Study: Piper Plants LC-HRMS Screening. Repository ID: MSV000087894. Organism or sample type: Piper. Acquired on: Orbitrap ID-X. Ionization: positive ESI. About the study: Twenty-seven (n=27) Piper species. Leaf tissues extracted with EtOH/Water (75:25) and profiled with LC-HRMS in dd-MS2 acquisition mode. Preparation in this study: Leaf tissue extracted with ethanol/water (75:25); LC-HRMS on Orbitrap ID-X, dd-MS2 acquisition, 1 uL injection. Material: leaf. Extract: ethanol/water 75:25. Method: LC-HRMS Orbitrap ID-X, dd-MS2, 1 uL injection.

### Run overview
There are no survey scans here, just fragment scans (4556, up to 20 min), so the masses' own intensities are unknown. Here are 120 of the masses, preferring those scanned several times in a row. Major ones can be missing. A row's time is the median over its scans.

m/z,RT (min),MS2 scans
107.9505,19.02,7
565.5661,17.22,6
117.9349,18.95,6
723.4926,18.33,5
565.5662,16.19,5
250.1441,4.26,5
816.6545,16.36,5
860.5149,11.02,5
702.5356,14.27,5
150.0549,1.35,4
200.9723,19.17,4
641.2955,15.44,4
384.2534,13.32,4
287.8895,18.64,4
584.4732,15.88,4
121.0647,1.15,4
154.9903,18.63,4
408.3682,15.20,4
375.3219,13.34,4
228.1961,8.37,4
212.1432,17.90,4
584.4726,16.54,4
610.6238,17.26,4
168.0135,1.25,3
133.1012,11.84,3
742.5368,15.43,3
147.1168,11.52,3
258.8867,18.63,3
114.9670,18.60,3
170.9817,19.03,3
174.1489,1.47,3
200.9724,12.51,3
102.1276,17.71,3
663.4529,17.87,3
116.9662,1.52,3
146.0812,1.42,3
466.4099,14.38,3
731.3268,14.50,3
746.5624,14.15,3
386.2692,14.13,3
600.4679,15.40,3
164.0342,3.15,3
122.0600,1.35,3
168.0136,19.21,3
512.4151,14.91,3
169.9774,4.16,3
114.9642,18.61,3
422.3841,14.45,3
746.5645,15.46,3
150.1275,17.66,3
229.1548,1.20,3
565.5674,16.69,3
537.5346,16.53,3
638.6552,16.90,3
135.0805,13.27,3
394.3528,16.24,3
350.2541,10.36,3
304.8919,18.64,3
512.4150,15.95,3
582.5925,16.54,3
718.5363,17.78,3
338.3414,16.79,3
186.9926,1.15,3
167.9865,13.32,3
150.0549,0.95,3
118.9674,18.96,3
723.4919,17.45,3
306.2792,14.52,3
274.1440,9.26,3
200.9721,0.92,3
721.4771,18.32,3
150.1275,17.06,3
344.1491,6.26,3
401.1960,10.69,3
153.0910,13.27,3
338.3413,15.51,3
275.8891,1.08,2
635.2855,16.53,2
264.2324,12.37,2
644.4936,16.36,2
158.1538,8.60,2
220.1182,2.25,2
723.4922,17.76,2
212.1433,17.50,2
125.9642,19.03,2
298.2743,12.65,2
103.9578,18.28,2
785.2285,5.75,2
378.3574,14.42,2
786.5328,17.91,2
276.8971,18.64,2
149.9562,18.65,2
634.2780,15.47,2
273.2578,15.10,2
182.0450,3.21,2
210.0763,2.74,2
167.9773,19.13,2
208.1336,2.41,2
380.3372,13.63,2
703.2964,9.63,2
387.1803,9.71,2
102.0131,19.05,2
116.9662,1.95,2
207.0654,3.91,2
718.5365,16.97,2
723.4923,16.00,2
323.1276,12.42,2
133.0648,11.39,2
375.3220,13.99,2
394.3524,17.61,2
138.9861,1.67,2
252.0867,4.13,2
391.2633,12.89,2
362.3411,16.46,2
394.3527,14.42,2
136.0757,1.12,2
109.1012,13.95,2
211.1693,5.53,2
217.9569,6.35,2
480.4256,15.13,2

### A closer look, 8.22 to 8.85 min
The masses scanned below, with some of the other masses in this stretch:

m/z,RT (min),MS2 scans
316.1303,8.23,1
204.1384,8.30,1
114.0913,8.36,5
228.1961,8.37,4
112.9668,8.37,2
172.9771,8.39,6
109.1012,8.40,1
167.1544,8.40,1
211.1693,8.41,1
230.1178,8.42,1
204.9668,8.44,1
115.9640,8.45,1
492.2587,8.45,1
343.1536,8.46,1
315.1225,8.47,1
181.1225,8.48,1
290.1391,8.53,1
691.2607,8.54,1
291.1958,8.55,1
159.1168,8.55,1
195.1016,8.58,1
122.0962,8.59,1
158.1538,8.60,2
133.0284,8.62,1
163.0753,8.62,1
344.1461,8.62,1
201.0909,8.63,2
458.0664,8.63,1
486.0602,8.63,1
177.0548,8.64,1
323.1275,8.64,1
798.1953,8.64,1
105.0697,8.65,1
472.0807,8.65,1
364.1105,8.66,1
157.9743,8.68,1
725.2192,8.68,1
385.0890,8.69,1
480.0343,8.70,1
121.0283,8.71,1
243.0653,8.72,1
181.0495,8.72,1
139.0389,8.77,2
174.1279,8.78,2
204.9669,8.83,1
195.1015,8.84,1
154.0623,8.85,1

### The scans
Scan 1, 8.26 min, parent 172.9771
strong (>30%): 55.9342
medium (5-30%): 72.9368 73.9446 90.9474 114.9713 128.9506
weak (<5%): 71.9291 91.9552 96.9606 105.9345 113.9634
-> Likely inorganic or metal-containing ion. Estimated probability 0.80.

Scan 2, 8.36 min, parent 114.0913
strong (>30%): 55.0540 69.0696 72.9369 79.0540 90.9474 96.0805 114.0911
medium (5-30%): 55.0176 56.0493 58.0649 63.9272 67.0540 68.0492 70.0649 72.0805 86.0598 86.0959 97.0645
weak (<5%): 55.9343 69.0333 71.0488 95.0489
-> Likely formula C6H11NO ([M+H]+, ion C6H12NO+). Estimated probability 0.79.
Assigned peaks:
  55.0176: C3H3O+
  55.0540: C4H7+
  56.0493: C3H6N+
  58.0649: C3H8N+
  67.0540: C5H7+
  68.0492: C4H6N+
  69.0333: C4H5O+
  69.0696: C5H9+
  70.0649: C4H8N+
  71.0488: C4H7O+
  72.0805: C4H10N+
  79.0540: C6H7+
  86.0598: C4H8NO+
  86.0959: C5H12N+
  96.0805: C6H10N+
  97.0645: C6H9O+
  114.0911: C6H12NO+ precursor
Candidates, with the chance of each:
  Caprolactam, OC1=NCCCCC1 as [M+H]+, p=0.12
  Aminocaproic acid, NCCCCCC(=O)O as [M+H-H2O]+, p=0.04
  Leucine, CC(C)CC(N)C(=O)O as [M+H-H2O]+, p=0.04
  3-iminohexan-2-one, CCCC(=N)C(C)=O as [M+H]+, p=0.03
  other, p=0.77

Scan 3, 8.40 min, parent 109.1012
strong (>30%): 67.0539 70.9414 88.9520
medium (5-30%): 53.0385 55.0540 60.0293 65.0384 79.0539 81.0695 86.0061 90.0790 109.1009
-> The ion is C8H13+. Estimated probability 1.00.
Assigned peaks:
  53.0385: C4H5+
  55.0540: C4H7+
  65.0384: C5H5+
  67.0539: C5H7+
  79.0539: C6H7+
  81.0695: C6H9+
  109.1009: C8H13+ precursor

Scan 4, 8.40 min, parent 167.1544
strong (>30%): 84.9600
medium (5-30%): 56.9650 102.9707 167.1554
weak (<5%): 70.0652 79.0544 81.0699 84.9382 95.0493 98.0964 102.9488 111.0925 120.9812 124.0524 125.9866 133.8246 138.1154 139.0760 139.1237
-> Ion formula probably C10H19N2+. This spectrum alone may not be enough to confirm it. Much of the strong signal is not assigned to this ion.

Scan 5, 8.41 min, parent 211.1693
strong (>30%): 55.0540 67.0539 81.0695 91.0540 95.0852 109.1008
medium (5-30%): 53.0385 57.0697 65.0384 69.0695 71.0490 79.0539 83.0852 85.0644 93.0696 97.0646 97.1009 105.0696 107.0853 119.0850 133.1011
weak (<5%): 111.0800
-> The ion is C13H23O2+. Estimated probability 1.00.
Assigned peaks:
  53.0385: C4H5+
  55.0540: C4H7+
  57.0697: C4H9+
  65.0384: C5H5+
  67.0539: C5H7+
  69.0695: C5H9+
  71.0490: C4H7O+
  79.0539: C6H7+
  81.0695: C6H9+
  83.0852: C6H11+
  85.0644: C5H9O+
  91.0540: C7H7+
  93.0696: C7H9+
  95.0852: C7H11+
  97.0646: C6H9O+
  97.1009: C7H13+
  105.0696: C8H9+
  107.0853: C8H11+
  109.1008: C8H13+
  111.0800: C7H11O+
  133.1011: C10H13+

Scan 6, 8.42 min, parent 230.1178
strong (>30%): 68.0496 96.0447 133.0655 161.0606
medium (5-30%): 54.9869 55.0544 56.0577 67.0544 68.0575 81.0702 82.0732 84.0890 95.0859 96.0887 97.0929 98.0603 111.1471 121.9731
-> The ion is C14H16NO2+. A better scan would help confirm this. Estimated probability 0.98.
Assigned peaks:
  55.0544: C4H7+
  67.0544: C5H7+
  68.0496: C4H6N+
  81.0702: C6H9+
  95.0859: C7H11+
  96.0447: C5H6NO+
  98.0603: C5H8NO+
  133.0655: C9H9O+

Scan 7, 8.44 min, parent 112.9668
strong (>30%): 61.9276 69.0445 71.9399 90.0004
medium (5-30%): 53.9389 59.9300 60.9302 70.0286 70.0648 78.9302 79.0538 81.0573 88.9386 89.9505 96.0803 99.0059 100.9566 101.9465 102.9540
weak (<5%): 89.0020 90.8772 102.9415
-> Likely inorganic or metal-containing ion. Estimated probability 0.80.

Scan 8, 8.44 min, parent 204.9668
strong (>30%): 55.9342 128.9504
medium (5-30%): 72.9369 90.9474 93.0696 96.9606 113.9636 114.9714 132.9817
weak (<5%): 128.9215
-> Likely inorganic or metal-containing ion. Estimated probability 0.80.

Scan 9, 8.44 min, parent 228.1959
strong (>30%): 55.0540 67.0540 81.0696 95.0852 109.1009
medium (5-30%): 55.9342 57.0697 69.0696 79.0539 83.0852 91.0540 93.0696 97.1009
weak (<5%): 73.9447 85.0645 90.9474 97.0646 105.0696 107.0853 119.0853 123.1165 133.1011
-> The ion is C13H26NO2+. Estimated probability 1.00.
Assigned peaks:
  55.0540: C4H7+
  57.0697: C4H9+
  67.0540: C5H7+
  69.0696: C5H9+
  79.0539: C6H7+
  81.0696: C6H9+
  83.0852: C6H11+
  91.0540: C7H7+
  93.0696: C7H9+
  95.0852: C7H11+
  97.1009: C7H13+
  109.1009: C8H13+
  119.0853: C9H11+
  133.1011: C10H13+

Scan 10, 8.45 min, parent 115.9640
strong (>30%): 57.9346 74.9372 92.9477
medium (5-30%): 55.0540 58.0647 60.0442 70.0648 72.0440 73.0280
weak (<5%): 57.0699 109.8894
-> Probably not a sample metabolite as such: nickel adduct ion, NiC2H4NO+. Estimated probability 0.86.

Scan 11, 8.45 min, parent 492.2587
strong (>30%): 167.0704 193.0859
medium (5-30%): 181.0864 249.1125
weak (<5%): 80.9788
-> Ion formula probably C26H38NO8+. Estimated probability 0.68.
Assigned peaks:
  167.0704: C9H11O3+
  181.0864: C10H13O3+
  193.0859: C11H13O3+
  249.1125: C14H17O4+

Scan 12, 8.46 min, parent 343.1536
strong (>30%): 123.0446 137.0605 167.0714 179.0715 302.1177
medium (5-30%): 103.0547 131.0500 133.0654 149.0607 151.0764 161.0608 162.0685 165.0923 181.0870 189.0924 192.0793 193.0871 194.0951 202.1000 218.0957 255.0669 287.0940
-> The ion is C20H23O5+. A better scan would help confirm this.

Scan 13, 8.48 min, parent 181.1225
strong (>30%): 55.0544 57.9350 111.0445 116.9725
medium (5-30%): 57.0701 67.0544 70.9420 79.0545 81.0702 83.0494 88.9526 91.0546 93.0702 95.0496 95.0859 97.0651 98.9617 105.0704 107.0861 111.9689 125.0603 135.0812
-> Likely formula C11H16O2 ([M+H]+, ion C11H17O2+). Estimated probability 0.79.
Assigned peaks:
  55.0544: C4H7+
  57.0701: C4H9+
  67.0544: C5H7+
  79.0545: C6H7+
  81.0702: C6H9+
  83.0494: C5H7O+
  91.0546: C7H7+
  93.0702: C7H9+
  95.0496: C6H7O+
  95.0859: C7H11+
  97.0651: C6H9O+
  105.0704: C8H9+
  107.0861: C8H11+
  111.0445: C6H7O2+
  125.0603: C7H9O2+
Candidates for C11H16O2 [M+H]+, with the chance of each:
  Dihydroactinidiolide, CC1(C)CCCC2(C)OC(=O)C=C12, p=0.05
  3,4-dimethyl-1-oxaspiro[4.5]dec-3-en-2-one, CC1=C(C)C2(CCCCC2)OC1=O, p=0.05
  other, p=0.90

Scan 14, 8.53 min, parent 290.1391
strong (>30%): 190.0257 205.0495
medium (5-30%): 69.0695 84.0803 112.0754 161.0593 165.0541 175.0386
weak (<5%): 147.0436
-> [M+H]+ of C16H19NO4; a weak lead is COc1cc2c(cc1C=CC(=O)N1CCCCC1)OCO2 or something close to it. Estimated probability 0.52.
Assigned peaks:
  69.0695: C5H9+
  84.0803: C5H10N+
  112.0754: C6H10NO+
  147.0436: C9H7O2+
  161.0593: C10H9O2+
  165.0541: C9H9O3+
  175.0386: C10H7O3+
  190.0257: C10H6O4+•
  205.0495: C11H9O4+
Candidates for C16H19NO4 [M+H]+, with the chance of each:
  COc1cc2c(cc1C=CC(=O)N1CCCCC1)OCO2, p=0.40
  COc1cc(C=CC(=O)N2CCCCC2)cc2c1OCO2, p=0.04
  other, p=0.56

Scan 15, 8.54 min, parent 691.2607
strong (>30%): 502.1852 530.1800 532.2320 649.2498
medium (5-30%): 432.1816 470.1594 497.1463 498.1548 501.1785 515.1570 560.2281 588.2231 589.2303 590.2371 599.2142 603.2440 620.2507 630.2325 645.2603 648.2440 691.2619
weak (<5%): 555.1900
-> Losses from the precursor: C2H2O to 649.2498. Tentative formulas, best first: C35H39N4O11+ 0.16.

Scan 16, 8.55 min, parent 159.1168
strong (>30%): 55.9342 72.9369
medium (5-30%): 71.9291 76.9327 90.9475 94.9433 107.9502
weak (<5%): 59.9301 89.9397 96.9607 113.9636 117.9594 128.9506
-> Likely inorganic or metal-containing ion. Estimated probability 0.80.

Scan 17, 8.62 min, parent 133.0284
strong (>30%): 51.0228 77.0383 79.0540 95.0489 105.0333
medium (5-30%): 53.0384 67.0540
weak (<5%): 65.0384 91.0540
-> The ion is C8H5O2+. Much of the strong signal is not assigned to this ion.

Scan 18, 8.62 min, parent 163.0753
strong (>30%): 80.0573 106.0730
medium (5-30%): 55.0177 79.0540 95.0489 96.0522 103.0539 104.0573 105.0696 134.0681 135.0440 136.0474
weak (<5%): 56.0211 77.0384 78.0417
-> Likely formula C10H10O2 ([M+H]+, ion C10H11O2+). Much of the strong signal is not assigned to this ion.

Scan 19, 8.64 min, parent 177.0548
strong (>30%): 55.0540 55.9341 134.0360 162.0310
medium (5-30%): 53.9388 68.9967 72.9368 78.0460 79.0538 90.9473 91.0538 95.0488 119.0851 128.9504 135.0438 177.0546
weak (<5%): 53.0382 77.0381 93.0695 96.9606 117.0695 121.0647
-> Likely formula C10H8O3 ([M+H]+, ion C10H9O3+). Estimated probability 0.78.
Assigned peaks:
  53.0382: C4H5+
  68.9967: C3HO2+
  77.0381: C6H5+
  78.0460: C6H6+•
  79.0538: C6H7+
  91.0538: C7H7+
  93.0695: C7H9+
  95.0488: C6H7O+
  121.0647: C8H9O+
  134.0360: C8H6O2+•
  135.0438: C8H7O2+
  162.0310: C9H6O3+•
  177.0546: C10H9O3+ precursor

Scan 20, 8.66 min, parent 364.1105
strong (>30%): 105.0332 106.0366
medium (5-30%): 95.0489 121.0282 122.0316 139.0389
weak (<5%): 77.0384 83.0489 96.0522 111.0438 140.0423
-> Tentative formulas, best first: C17H16F2N3O4+ 0.76. Top candidate: [M+H]+ of C17H15F2N3O4. Assuming C17H16F2N3O4+: assigned product ions: 121.0282 C7H5O2+, 111.0438 C6H7O2+, 105.0332 C7H5O+, 95.0489 C6H7O+.

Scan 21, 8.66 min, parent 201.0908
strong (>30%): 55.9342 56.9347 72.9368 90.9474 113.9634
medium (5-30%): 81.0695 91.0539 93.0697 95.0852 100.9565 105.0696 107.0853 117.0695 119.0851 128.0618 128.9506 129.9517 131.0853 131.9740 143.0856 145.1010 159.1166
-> Ion formula probably C13H13O2+. A better scan would help confirm this. Much of the strong signal is not assigned to this ion.

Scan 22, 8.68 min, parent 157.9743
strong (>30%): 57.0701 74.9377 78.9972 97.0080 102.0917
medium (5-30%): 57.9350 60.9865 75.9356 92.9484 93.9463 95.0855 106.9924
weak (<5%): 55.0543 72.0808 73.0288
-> No confident match or formula.

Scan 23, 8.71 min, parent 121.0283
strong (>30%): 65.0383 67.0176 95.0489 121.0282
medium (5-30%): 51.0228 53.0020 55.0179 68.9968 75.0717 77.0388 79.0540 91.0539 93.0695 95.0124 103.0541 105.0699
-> Likely formula C7H4O2 ([M+H]+, ion C7H5O2+). Estimated probability 0.84.
Assigned peaks:
  51.0228: C4H3+
  53.0020: C3HO+
  55.0179: C3H3O+
  65.0383: C5H5+
  67.0176: C4H3O+
  68.9968: C3HO2+
  77.0388: C6H5+
  95.0124: C5H3O2+
  121.0282: C7H5O2+ precursor
Candidates for C7H4O2 [M+H]+, with the chance of each:
  C#Cc1cc(=O)cco1 (in silico), p=0.07
  C#Cc1coccc1=O (in silico), p=0.04
  5-hydroxyhept-4-en-1,6-diyn-3-one, C#CC(=O)C=C(O)C#C, p=0.03
  other, p=0.86

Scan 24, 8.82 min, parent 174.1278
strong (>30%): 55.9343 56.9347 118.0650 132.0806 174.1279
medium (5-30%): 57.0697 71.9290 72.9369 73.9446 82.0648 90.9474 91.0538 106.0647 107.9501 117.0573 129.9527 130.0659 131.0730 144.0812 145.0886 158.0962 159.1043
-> Likely formula C12H15N ([M+H]+, ion C12H16N+). Estimated probability 0.80.
Assigned peaks:
  57.0697: C4H9+
  82.0648: C5H8N+
  91.0538: C7H7+
  106.0647: C7H8N+
  117.0573: C8H7N+•
  118.0650: C8H8N+
  131.0730: C9H9N+•
  132.0806: C9H10N+
  144.0812: C10H10N+
  145.0886: C10H11N+•
  158.0962: C11H12N+
  159.1043: C11H13N+•
  174.1279: C12H16N+ precursor
Candidates for C12H15N [M+H]+, with the chance of each:
  2,2,4-Trimethyl-1,2-dihydroquinoline, CC1=CC(C)(C)Nc2ccccc21, p=0.45
  2,2,3-trimethyl-1H-quinoline, CC1=Cc2ccccc2NC1(C)C, p=0.06
  other, p=0.49

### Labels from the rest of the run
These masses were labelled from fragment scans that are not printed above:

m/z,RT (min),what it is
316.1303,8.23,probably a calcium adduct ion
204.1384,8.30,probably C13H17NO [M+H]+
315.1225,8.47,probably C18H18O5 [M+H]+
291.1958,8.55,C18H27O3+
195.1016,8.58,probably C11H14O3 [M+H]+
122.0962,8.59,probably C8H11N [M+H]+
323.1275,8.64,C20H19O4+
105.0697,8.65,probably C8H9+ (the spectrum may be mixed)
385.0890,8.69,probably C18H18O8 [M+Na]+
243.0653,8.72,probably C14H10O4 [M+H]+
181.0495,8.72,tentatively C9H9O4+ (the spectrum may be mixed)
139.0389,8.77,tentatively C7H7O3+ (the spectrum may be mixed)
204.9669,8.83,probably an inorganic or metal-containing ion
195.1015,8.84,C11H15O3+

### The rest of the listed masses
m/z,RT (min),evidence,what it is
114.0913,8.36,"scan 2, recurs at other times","probably C6H11NO [M+H]+ (perhaps background, or a peak's tail)"
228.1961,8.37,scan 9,C13H26NO2+
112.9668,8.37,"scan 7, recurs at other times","probably an inorganic or metal-containing ion (perhaps background, or a peak's tail)"
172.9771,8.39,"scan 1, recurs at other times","probably an inorganic or metal-containing ion (perhaps background, or a peak's tail)"
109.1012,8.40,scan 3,C8H13+
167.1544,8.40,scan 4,tentatively C10H19N2+ (the spectrum may be mixed)
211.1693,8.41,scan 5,C13H23O2+
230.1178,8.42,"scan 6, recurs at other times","probably C14H16NO2+ (perhaps background, or a peak's tail)"
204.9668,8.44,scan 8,probably an inorganic or metal-containing ion
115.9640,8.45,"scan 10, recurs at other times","probably a nickel adduct ion (perhaps background, or a peak's tail)"
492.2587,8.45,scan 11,tentatively C26H38NO8+
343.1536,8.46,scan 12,probably C20H23O5+
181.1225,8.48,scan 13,probably C11H16O2 [M+H]+
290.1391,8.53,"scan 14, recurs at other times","tentatively COc1cc2c(cc1C=CC(=O)N1CCCCC1)OCO2 or an isomer, C16H19NO4 [M+H]+ (perhaps background, or a peak's tail)"
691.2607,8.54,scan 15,unknown
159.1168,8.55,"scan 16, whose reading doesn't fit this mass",unknown
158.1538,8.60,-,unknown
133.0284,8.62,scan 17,probably C8H5O2+ (the spectrum may be mixed)
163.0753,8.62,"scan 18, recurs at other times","probably C10H10O2 [M+H]+ (the spectrum may be mixed) (perhaps background, or a peak's tail)"
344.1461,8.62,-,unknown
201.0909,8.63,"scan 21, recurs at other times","tentatively C13H13O2+ (the spectrum may be mixed) (perhaps background, or a peak's tail)"
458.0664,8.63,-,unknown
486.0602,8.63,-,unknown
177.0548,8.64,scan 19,probably C10H8O3 [M+H]+
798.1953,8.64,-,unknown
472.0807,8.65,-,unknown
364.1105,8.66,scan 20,unknown
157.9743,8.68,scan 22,unknown
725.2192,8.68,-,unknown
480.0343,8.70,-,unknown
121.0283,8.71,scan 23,probably C7H4O2 [M+H]+
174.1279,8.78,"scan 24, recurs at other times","probably C12H15N [M+H]+ (perhaps background, or a peak's tail)"
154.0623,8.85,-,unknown